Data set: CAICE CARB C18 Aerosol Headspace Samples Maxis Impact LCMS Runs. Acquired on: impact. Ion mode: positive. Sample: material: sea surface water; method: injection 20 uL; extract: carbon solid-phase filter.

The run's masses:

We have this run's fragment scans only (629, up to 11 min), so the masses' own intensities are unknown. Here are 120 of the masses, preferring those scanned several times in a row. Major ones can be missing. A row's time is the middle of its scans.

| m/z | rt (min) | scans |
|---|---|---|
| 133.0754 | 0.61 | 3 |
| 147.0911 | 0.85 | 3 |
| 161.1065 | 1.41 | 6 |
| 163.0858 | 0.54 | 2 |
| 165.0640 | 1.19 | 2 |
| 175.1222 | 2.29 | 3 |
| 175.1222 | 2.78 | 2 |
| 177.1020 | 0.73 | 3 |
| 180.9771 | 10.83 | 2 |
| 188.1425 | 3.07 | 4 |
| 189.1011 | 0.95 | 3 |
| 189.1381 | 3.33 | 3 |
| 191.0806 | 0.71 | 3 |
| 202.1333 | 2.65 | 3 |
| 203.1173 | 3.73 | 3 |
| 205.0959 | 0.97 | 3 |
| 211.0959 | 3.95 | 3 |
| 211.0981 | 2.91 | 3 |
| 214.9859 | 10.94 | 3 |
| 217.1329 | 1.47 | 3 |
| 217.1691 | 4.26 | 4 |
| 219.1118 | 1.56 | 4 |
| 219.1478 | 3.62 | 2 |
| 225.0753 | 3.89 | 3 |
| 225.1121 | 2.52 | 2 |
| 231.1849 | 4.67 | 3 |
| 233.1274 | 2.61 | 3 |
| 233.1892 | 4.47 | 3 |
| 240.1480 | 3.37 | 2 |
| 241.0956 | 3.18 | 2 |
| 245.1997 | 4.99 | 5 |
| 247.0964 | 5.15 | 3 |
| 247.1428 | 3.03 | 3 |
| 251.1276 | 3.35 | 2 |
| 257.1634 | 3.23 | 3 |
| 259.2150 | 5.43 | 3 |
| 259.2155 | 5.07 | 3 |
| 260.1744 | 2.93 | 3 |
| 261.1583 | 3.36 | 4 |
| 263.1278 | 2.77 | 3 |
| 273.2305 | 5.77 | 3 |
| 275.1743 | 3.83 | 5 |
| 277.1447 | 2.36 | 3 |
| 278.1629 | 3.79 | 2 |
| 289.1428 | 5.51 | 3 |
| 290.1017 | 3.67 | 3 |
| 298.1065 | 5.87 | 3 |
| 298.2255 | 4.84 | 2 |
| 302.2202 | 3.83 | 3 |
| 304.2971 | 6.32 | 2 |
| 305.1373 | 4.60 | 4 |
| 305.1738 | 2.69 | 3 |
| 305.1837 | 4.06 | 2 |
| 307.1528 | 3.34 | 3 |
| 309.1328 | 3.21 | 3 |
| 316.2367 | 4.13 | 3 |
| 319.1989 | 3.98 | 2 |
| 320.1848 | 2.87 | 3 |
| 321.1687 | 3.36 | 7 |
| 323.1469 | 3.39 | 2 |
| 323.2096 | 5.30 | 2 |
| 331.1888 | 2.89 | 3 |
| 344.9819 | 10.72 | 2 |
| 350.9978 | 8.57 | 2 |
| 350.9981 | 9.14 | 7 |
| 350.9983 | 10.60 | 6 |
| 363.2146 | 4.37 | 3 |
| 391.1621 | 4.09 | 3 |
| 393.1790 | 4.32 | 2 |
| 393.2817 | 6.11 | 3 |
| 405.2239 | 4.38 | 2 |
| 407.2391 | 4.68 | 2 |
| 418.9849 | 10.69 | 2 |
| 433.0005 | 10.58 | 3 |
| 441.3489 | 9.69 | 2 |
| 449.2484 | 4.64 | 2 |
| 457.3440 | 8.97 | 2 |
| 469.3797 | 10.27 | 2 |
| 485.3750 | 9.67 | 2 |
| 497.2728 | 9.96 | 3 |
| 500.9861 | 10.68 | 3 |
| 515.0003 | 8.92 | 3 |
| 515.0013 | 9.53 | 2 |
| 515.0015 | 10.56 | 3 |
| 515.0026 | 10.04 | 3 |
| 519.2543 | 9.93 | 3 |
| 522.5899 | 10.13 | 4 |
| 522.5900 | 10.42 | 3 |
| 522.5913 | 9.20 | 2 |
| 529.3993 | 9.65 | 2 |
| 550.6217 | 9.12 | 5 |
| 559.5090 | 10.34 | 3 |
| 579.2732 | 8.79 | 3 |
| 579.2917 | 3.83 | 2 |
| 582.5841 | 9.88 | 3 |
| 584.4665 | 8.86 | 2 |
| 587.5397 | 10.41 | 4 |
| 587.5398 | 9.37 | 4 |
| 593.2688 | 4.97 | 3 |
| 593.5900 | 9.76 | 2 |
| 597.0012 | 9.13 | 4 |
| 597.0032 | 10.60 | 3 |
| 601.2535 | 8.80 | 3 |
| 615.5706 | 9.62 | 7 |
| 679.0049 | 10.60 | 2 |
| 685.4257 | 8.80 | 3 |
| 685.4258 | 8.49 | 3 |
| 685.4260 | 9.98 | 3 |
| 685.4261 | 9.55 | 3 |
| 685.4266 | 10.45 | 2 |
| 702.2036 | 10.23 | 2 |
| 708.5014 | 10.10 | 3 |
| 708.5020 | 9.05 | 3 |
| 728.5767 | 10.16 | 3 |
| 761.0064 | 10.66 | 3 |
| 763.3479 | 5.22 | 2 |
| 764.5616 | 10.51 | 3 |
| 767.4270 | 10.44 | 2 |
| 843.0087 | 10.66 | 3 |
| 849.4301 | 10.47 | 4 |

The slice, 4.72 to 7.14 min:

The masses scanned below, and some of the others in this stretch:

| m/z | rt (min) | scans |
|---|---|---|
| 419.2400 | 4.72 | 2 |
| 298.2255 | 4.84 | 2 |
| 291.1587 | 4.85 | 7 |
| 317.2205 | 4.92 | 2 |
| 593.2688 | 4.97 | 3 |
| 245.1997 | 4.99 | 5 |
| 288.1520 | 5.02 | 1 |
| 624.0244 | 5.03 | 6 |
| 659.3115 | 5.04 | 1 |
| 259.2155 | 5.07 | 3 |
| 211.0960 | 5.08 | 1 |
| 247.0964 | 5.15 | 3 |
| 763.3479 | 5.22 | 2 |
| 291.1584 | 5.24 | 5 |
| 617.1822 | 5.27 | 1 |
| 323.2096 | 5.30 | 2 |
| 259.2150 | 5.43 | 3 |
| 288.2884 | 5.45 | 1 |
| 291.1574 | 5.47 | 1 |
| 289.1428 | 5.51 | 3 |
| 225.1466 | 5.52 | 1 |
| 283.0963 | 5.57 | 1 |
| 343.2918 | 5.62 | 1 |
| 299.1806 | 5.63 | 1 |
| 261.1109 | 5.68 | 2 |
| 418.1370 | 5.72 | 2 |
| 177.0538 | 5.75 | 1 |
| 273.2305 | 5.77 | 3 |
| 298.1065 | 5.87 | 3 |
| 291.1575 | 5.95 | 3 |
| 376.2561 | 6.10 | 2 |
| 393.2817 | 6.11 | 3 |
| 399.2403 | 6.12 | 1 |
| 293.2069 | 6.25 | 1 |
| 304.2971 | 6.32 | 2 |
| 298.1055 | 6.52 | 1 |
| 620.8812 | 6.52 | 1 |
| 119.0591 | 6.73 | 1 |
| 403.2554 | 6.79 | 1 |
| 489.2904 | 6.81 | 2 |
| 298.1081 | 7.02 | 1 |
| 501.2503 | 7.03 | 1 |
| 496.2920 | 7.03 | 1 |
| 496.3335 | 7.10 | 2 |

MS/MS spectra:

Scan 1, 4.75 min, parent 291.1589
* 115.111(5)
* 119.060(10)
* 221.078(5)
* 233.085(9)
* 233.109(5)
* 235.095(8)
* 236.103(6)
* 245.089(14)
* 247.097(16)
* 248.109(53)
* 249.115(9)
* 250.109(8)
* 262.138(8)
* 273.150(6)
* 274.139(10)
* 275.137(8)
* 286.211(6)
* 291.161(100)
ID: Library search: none. No confident formula. Neutral losses: H2O to 273.150.

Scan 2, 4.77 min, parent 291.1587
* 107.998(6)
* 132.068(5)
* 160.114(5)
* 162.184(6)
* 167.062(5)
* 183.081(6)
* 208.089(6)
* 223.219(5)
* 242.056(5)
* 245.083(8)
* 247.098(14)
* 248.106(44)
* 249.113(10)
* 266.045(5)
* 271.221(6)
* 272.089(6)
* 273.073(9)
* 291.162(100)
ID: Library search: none. Ranked ion formulas (unconfirmed): C18H19N4+ 0.22. Neutral losses: C3H6 to 249.113.

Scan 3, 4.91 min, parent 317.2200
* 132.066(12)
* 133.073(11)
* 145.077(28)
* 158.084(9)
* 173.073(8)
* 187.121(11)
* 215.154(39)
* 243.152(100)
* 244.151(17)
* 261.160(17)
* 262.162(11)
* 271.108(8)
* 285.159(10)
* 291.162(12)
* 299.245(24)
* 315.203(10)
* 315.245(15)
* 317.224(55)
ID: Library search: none. Ranked ion formulas (unconfirmed): C19H29N2O2+ 0.75. Top candidate: [M+H]+ of C19H28N2O2. If C19H29N2O2+: peaks explained: 261.160 C15H21N2O2+, 243.152 C15H19N2O+, 215.154 C14H19N2+, 187.121 C12H15N2+, 173.073 C10H9N2O+, 145.077 C9H9N2+. Neutral losses: C4H8 to 261.160.

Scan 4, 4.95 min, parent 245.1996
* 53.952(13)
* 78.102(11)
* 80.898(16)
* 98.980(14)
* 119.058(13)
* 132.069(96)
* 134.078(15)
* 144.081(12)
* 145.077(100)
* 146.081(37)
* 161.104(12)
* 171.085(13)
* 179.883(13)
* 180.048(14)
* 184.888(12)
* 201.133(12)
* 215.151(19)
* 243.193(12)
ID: Tentative composition C16H25N2+.

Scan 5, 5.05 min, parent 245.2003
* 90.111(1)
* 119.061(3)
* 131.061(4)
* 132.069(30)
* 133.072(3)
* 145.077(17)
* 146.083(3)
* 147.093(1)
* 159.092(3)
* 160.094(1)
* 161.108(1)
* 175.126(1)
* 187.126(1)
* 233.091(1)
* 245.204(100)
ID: [M+H]+ of C16H24N2; best candidate, uncertain: 2-nonyl-1H-benzimidazole, CCCCCCCCCc1nc2ccccc2[nH]1. Class: Benzimidazoles.
Candidates for C16H24N2 [M+H]+, with the chance of each: 2-nonyl-1H-benzimidazole, CCCCCCCCCc1nc2ccccc2[nH]1 0.68; none of these 0.32
Fragment ions: 245.204 C16H25N2+ precursor; 159.092 C10H11N2+; 145.077 C9H9N2+; 131.061 C8H7N2+; 119.061 C7H7N2+

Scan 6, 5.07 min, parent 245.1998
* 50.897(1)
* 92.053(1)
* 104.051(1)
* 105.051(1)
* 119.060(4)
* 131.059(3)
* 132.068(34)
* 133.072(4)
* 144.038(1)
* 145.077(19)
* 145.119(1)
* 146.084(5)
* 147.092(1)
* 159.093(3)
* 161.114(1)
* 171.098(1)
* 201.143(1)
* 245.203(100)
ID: [M+H]+ of C16H24N2; best candidate, uncertain: 2-nonyl-1H-benzimidazole, CCCCCCCCCc1nc2ccccc2[nH]1. Class: Benzimidazoles.
Candidates for C16H24N2 [M+H]+, with the chance of each: 2-nonyl-1H-benzimidazole, CCCCCCCCCc1nc2ccccc2[nH]1 0.67; none of these 0.33
Fragment ions: 245.203 C16H25N2+ precursor; 159.093 C10H11N2+; 145.077 C9H9N2+; 131.059 C8H7N2+; 119.060 C7H7N2+

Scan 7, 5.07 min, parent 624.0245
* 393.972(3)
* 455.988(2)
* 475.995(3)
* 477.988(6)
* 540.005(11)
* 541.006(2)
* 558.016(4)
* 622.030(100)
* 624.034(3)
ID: Reads as inorganic or metal-containing ion. A better scan would help confirm this.

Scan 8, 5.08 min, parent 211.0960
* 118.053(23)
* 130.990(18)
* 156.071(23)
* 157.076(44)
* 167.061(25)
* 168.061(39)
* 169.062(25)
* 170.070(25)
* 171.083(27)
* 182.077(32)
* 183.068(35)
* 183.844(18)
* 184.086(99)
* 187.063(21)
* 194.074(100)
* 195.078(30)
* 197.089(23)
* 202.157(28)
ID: Ion formula C12H11N4+; adduct and structure open.

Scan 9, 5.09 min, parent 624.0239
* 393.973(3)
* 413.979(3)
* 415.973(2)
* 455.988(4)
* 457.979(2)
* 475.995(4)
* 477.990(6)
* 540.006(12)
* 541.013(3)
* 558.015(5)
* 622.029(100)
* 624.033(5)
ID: Reads as inorganic or metal-containing ion. A better scan would help confirm this.

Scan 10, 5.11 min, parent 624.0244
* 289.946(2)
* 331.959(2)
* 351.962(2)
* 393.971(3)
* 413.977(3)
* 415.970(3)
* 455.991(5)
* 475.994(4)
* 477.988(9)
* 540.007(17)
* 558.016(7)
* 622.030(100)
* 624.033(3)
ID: Reads as inorganic or metal-containing ion. A better scan would help confirm this.

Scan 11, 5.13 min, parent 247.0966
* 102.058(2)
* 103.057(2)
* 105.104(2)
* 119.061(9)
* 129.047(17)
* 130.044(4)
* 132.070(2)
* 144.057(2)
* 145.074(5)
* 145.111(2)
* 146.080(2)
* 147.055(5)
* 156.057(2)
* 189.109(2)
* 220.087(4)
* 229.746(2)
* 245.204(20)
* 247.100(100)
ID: Tentative composition C15H11N4+. A better scan would help confirm this.

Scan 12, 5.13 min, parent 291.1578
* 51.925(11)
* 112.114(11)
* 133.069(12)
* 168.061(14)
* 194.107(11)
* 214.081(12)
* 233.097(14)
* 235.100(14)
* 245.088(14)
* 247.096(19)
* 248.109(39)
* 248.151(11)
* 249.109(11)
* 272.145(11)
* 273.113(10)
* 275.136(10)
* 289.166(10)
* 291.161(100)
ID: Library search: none. No confident formula. Neutral losses: HNCO to 248.151.

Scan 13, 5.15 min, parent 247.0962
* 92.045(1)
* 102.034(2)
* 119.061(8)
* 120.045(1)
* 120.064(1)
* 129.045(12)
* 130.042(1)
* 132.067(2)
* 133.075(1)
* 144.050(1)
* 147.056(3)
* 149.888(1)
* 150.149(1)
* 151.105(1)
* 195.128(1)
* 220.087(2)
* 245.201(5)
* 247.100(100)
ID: Ion C15H11N4+, likely [M+H]+ of C15H10N4; structure open. Class: Diazanaphthalenes.
Fragment ions: 247.100 C15H11N4+ precursor; 220.087 C14H10N3+; 130.042 C7H4N3+; 129.045 C8H5N2+; 119.061 C7H7N2+; 102.034 C7H4N+

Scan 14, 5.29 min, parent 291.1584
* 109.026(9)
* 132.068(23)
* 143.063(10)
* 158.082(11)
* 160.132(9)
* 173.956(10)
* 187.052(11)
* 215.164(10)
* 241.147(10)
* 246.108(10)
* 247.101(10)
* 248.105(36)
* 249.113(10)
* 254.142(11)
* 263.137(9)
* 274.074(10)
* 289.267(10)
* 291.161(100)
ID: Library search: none. No confident formula. Neutral losses: C3H6 to 249.113.

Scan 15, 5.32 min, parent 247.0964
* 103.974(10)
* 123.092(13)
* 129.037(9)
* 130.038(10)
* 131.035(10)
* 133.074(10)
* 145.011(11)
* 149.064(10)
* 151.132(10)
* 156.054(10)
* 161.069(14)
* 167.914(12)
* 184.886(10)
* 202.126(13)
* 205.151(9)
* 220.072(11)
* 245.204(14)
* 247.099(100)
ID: Tentative composition C15H11N4+. A better scan would help confirm this.

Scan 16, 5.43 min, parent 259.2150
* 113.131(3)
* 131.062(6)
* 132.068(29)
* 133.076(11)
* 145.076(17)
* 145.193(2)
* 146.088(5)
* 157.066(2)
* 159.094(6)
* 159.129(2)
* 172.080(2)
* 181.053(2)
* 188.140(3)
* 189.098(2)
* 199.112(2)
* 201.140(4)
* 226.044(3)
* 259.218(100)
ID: Tentative composition C17H27N2+.
Fragment ions: 259.218 C17H27N2+ precursor; 201.140 C13H17N2+; 145.076 C9H9N2+; 133.076 C8H9N2+; 131.062 C8H7N2+; 113.131 C8H17+

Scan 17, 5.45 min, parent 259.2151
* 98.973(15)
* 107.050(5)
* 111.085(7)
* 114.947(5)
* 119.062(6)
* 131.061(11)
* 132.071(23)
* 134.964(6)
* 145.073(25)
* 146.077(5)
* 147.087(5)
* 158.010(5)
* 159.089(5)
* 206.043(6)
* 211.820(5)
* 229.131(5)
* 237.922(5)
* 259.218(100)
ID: Tentative composition C17H27N2+. A better scan would help confirm this.

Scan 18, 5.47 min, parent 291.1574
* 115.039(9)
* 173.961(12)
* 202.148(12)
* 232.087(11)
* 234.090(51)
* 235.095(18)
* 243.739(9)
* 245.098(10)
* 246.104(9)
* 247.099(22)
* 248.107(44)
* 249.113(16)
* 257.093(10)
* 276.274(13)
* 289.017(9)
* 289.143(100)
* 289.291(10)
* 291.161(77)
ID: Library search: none. Ranked ion formulas (unconfirmed): C18H19N4+ 0.44. Neutral losses: C3H6 to 249.113, C3H9N to 232.087.

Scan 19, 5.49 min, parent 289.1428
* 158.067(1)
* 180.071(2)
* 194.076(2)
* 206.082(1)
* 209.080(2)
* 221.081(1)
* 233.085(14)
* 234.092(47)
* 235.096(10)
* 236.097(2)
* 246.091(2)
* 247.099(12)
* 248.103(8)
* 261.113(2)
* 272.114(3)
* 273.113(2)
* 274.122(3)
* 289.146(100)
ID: Ion C18H17N4+, likely [M+H]+ of C18H16N4; structure open.
Fragment ions: 289.146 C18H17N4+ precursor; 273.113 C17H13N4+; 261.113 C16H13N4+; 247.099 C15H11N4+; 233.085 C14H9N4+; 209.080 C12H9N4+

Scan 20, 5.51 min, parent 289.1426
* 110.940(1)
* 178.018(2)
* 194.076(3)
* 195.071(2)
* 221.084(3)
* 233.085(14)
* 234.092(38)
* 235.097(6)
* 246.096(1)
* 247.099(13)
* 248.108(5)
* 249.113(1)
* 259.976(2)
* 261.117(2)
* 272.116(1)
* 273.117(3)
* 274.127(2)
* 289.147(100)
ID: Ion C18H17N4+, likely [M+H]+ of C18H16N4; structure open.
Fragment ions: 289.147 C18H17N4+ precursor; 247.099 C15H11N4+; 233.085 C14H9N4+; 221.084 C13H9N4+

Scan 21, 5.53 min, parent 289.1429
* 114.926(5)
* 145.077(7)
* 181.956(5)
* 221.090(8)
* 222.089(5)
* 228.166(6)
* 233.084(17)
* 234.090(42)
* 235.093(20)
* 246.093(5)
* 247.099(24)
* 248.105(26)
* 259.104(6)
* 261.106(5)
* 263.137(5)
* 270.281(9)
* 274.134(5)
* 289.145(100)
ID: Ion C18H17N4+, likely [M+H]+ of C18H16N4; structure open. A better scan would help confirm this.
Fragment ions: 289.145 C18H17N4+ precursor; 247.099 C15H11N4+; 233.084 C14H9N4+; 145.077 C9H9N2+

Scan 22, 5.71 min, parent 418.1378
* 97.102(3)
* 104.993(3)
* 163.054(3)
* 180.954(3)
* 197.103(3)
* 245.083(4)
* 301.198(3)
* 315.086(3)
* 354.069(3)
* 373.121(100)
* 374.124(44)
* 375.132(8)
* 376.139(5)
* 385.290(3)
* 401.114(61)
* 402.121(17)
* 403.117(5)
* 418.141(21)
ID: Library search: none. Ranked ion formulas (unconfirmed): C23H20N3O5+ 0.56. If C23H20N3O5+: fragments: 401.114 C23H17N2O5+, 375.132 C22H19N2O4+, 373.121 C22H17N2O4+, 245.083 C14H13O4+. Neutral losses: NH3 to 401.114, CH3NO to 373.121.

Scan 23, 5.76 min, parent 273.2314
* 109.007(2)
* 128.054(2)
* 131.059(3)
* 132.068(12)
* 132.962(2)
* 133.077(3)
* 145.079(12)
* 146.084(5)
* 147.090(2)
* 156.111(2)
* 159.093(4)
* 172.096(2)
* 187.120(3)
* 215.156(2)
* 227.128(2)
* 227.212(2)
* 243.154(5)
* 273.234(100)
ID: Tentative composition C18H29N2+. A better scan would help confirm this.

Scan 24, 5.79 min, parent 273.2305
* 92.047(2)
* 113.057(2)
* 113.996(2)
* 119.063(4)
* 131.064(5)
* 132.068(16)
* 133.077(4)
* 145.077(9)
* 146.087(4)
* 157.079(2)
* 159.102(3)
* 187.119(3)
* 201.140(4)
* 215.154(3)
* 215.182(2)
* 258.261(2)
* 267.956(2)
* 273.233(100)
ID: Tentative composition C18H29N2+. A better scan would help confirm this.

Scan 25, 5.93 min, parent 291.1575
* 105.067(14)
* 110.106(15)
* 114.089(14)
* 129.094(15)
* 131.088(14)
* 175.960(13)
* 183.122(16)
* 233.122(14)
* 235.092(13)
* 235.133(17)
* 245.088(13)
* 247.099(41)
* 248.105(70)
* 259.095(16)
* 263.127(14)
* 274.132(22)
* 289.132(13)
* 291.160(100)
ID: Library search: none. No confident formula. Neutral losses: NH3 to 274.132, C2H4 to 263.127.

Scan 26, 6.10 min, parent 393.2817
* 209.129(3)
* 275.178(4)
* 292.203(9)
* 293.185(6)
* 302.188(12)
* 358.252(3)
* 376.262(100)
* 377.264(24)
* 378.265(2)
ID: [M+NH4]+ of C21H33N3O3; best candidate, uncertain: CC(C)(C)C(=O)Nc1cc(NC(=O)C(C)(C)C)cc(NC(=O)C(C)(C)C)c1. Class: Benzene and substituted derivatives.
Candidates for C21H33N3O3 [M+NH4]+, with the chance of each: CC(C)(C)C(=O)Nc1cc(NC(=O)C(C)(C)C)cc(NC(=O)C(C)(C)C)c1 0.67; N-[3,5-bis(2-methylbutanoylamino)phenyl]-2-methylbutanamide, CCC(C)C(=O)Nc1cc(NC(=O)C(C)CC)cc(NC(=O)C(C)CC)c1 0.05; none of these 0.28
Fragment ions: 376.262 C21H34N3O3+; 293.185 C16H25N2O3+; 292.203 C16H26N3O2+

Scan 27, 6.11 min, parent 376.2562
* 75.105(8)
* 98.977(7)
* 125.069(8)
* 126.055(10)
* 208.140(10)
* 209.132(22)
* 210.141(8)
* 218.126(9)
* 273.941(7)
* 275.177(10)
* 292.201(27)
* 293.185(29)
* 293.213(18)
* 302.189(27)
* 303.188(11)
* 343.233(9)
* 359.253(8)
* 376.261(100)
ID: Appears at about the same time as scan 26, and together they fit one molecule, C21H33N3O3, as [M+NH4]+ there and [M+H]+ here. The ion is then C21H34N3O3+.

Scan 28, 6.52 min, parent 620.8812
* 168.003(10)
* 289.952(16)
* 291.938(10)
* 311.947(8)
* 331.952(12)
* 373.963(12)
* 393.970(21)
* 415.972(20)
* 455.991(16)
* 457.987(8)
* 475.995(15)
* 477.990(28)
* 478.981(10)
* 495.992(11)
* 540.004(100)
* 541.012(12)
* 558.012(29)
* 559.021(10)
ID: Reads as inorganic or metal-containing ion.

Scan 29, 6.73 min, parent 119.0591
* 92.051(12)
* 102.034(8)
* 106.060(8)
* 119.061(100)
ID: Ion C7H7N2+, likely [M+H]+ of C7H6N2; structure open.
Candidates for C7H6N2 [M+H]+, with the chance of each: Indazole, c1ccc2[nH]ncc2c1 0.26; 2-(1H-azirin-2-yl)pyridine, C1=C(c2ccccn2)N1 0.10; none of these 0.64
Fragment ions: 119.061 C7H7N2+ precursor; 102.034 C7H4N+; 92.051 C6H6N+

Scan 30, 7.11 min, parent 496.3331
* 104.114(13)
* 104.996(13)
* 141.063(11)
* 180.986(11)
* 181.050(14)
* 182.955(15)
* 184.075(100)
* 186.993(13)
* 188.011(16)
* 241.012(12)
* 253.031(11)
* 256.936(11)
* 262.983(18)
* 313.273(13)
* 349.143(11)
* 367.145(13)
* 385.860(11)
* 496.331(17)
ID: Tentative composition C24H51NO7P+. A better scan would help confirm this.
Fragment ions: 313.273 C19H37O3+; 181.050 C9H9O4+

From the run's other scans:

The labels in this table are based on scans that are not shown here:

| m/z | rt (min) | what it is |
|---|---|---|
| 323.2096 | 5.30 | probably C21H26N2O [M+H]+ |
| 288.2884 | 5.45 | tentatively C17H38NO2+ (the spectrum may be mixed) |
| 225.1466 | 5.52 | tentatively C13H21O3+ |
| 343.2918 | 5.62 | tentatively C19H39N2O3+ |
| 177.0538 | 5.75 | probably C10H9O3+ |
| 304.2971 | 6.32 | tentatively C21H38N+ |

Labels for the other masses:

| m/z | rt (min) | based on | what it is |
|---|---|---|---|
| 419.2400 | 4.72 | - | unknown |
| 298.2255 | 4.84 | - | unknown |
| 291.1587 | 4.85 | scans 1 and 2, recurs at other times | unknown (perhaps background, or a peak's tail) |
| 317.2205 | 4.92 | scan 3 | unknown |
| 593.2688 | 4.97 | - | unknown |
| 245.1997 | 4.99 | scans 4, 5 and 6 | tentatively 2-nonyl-1H-benzimidazole, C16H24N2 [M+H]+ |
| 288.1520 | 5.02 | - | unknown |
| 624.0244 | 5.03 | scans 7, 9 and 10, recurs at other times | probably an inorganic or metal-containing ion (perhaps background, or a peak's tail) |
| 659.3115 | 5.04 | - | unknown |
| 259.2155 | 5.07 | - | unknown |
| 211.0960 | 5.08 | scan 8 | probably C12H11N4+ |
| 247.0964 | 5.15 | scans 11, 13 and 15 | probably C15H10N4 [M+H]+ |
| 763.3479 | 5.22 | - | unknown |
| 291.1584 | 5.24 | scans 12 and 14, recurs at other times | unknown (perhaps background, or a peak's tail) |
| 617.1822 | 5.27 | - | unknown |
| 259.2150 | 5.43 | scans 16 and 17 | tentatively C17H27N2+ |
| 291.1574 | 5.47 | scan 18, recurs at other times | unknown (perhaps background, or a peak's tail) |
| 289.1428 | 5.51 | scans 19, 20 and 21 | probably C18H16N4 [M+H]+ |
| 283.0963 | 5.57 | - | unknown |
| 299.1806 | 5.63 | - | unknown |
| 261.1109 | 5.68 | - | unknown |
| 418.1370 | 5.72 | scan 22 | unknown |
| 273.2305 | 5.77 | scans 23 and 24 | tentatively C18H29N2+ |
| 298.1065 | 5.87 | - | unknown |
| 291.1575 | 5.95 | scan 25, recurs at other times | unknown (perhaps background, or a peak's tail) |
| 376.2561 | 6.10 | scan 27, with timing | probably [M+H]+ of the molecule that gives 393.2817 (C21H33N3O3), usually a lab contaminant |
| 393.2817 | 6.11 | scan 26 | tentatively CC(C)(C)C(=O)Nc1cc(NC(=O)C(C)(C)C)cc(NC(=O)C(C)(C)C)c1, C21H33N3O3 [M+NH4]+, usually a lab contaminant |
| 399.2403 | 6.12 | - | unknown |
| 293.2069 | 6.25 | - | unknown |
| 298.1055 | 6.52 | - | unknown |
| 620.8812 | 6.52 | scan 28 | probably an inorganic or metal-containing ion |
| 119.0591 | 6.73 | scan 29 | probably C7H6N2 [M+H]+ |
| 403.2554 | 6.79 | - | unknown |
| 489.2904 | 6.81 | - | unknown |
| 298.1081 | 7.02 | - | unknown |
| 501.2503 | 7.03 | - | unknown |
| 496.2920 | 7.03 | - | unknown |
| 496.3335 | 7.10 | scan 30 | tentatively C24H51NO7P+ |

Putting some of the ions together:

- At 6.11 min, 2 masses probably come from one molecule, tentatively CC(C)(C)C(=O)Nc1cc(NC(=O)C(C)(C)C)cc(NC(=O)C(C)(C)C)c1 (C21H33N3O3), usually a lab contaminant: 393.2817 [M+NH4]+ and 376.2561 [M+H]+.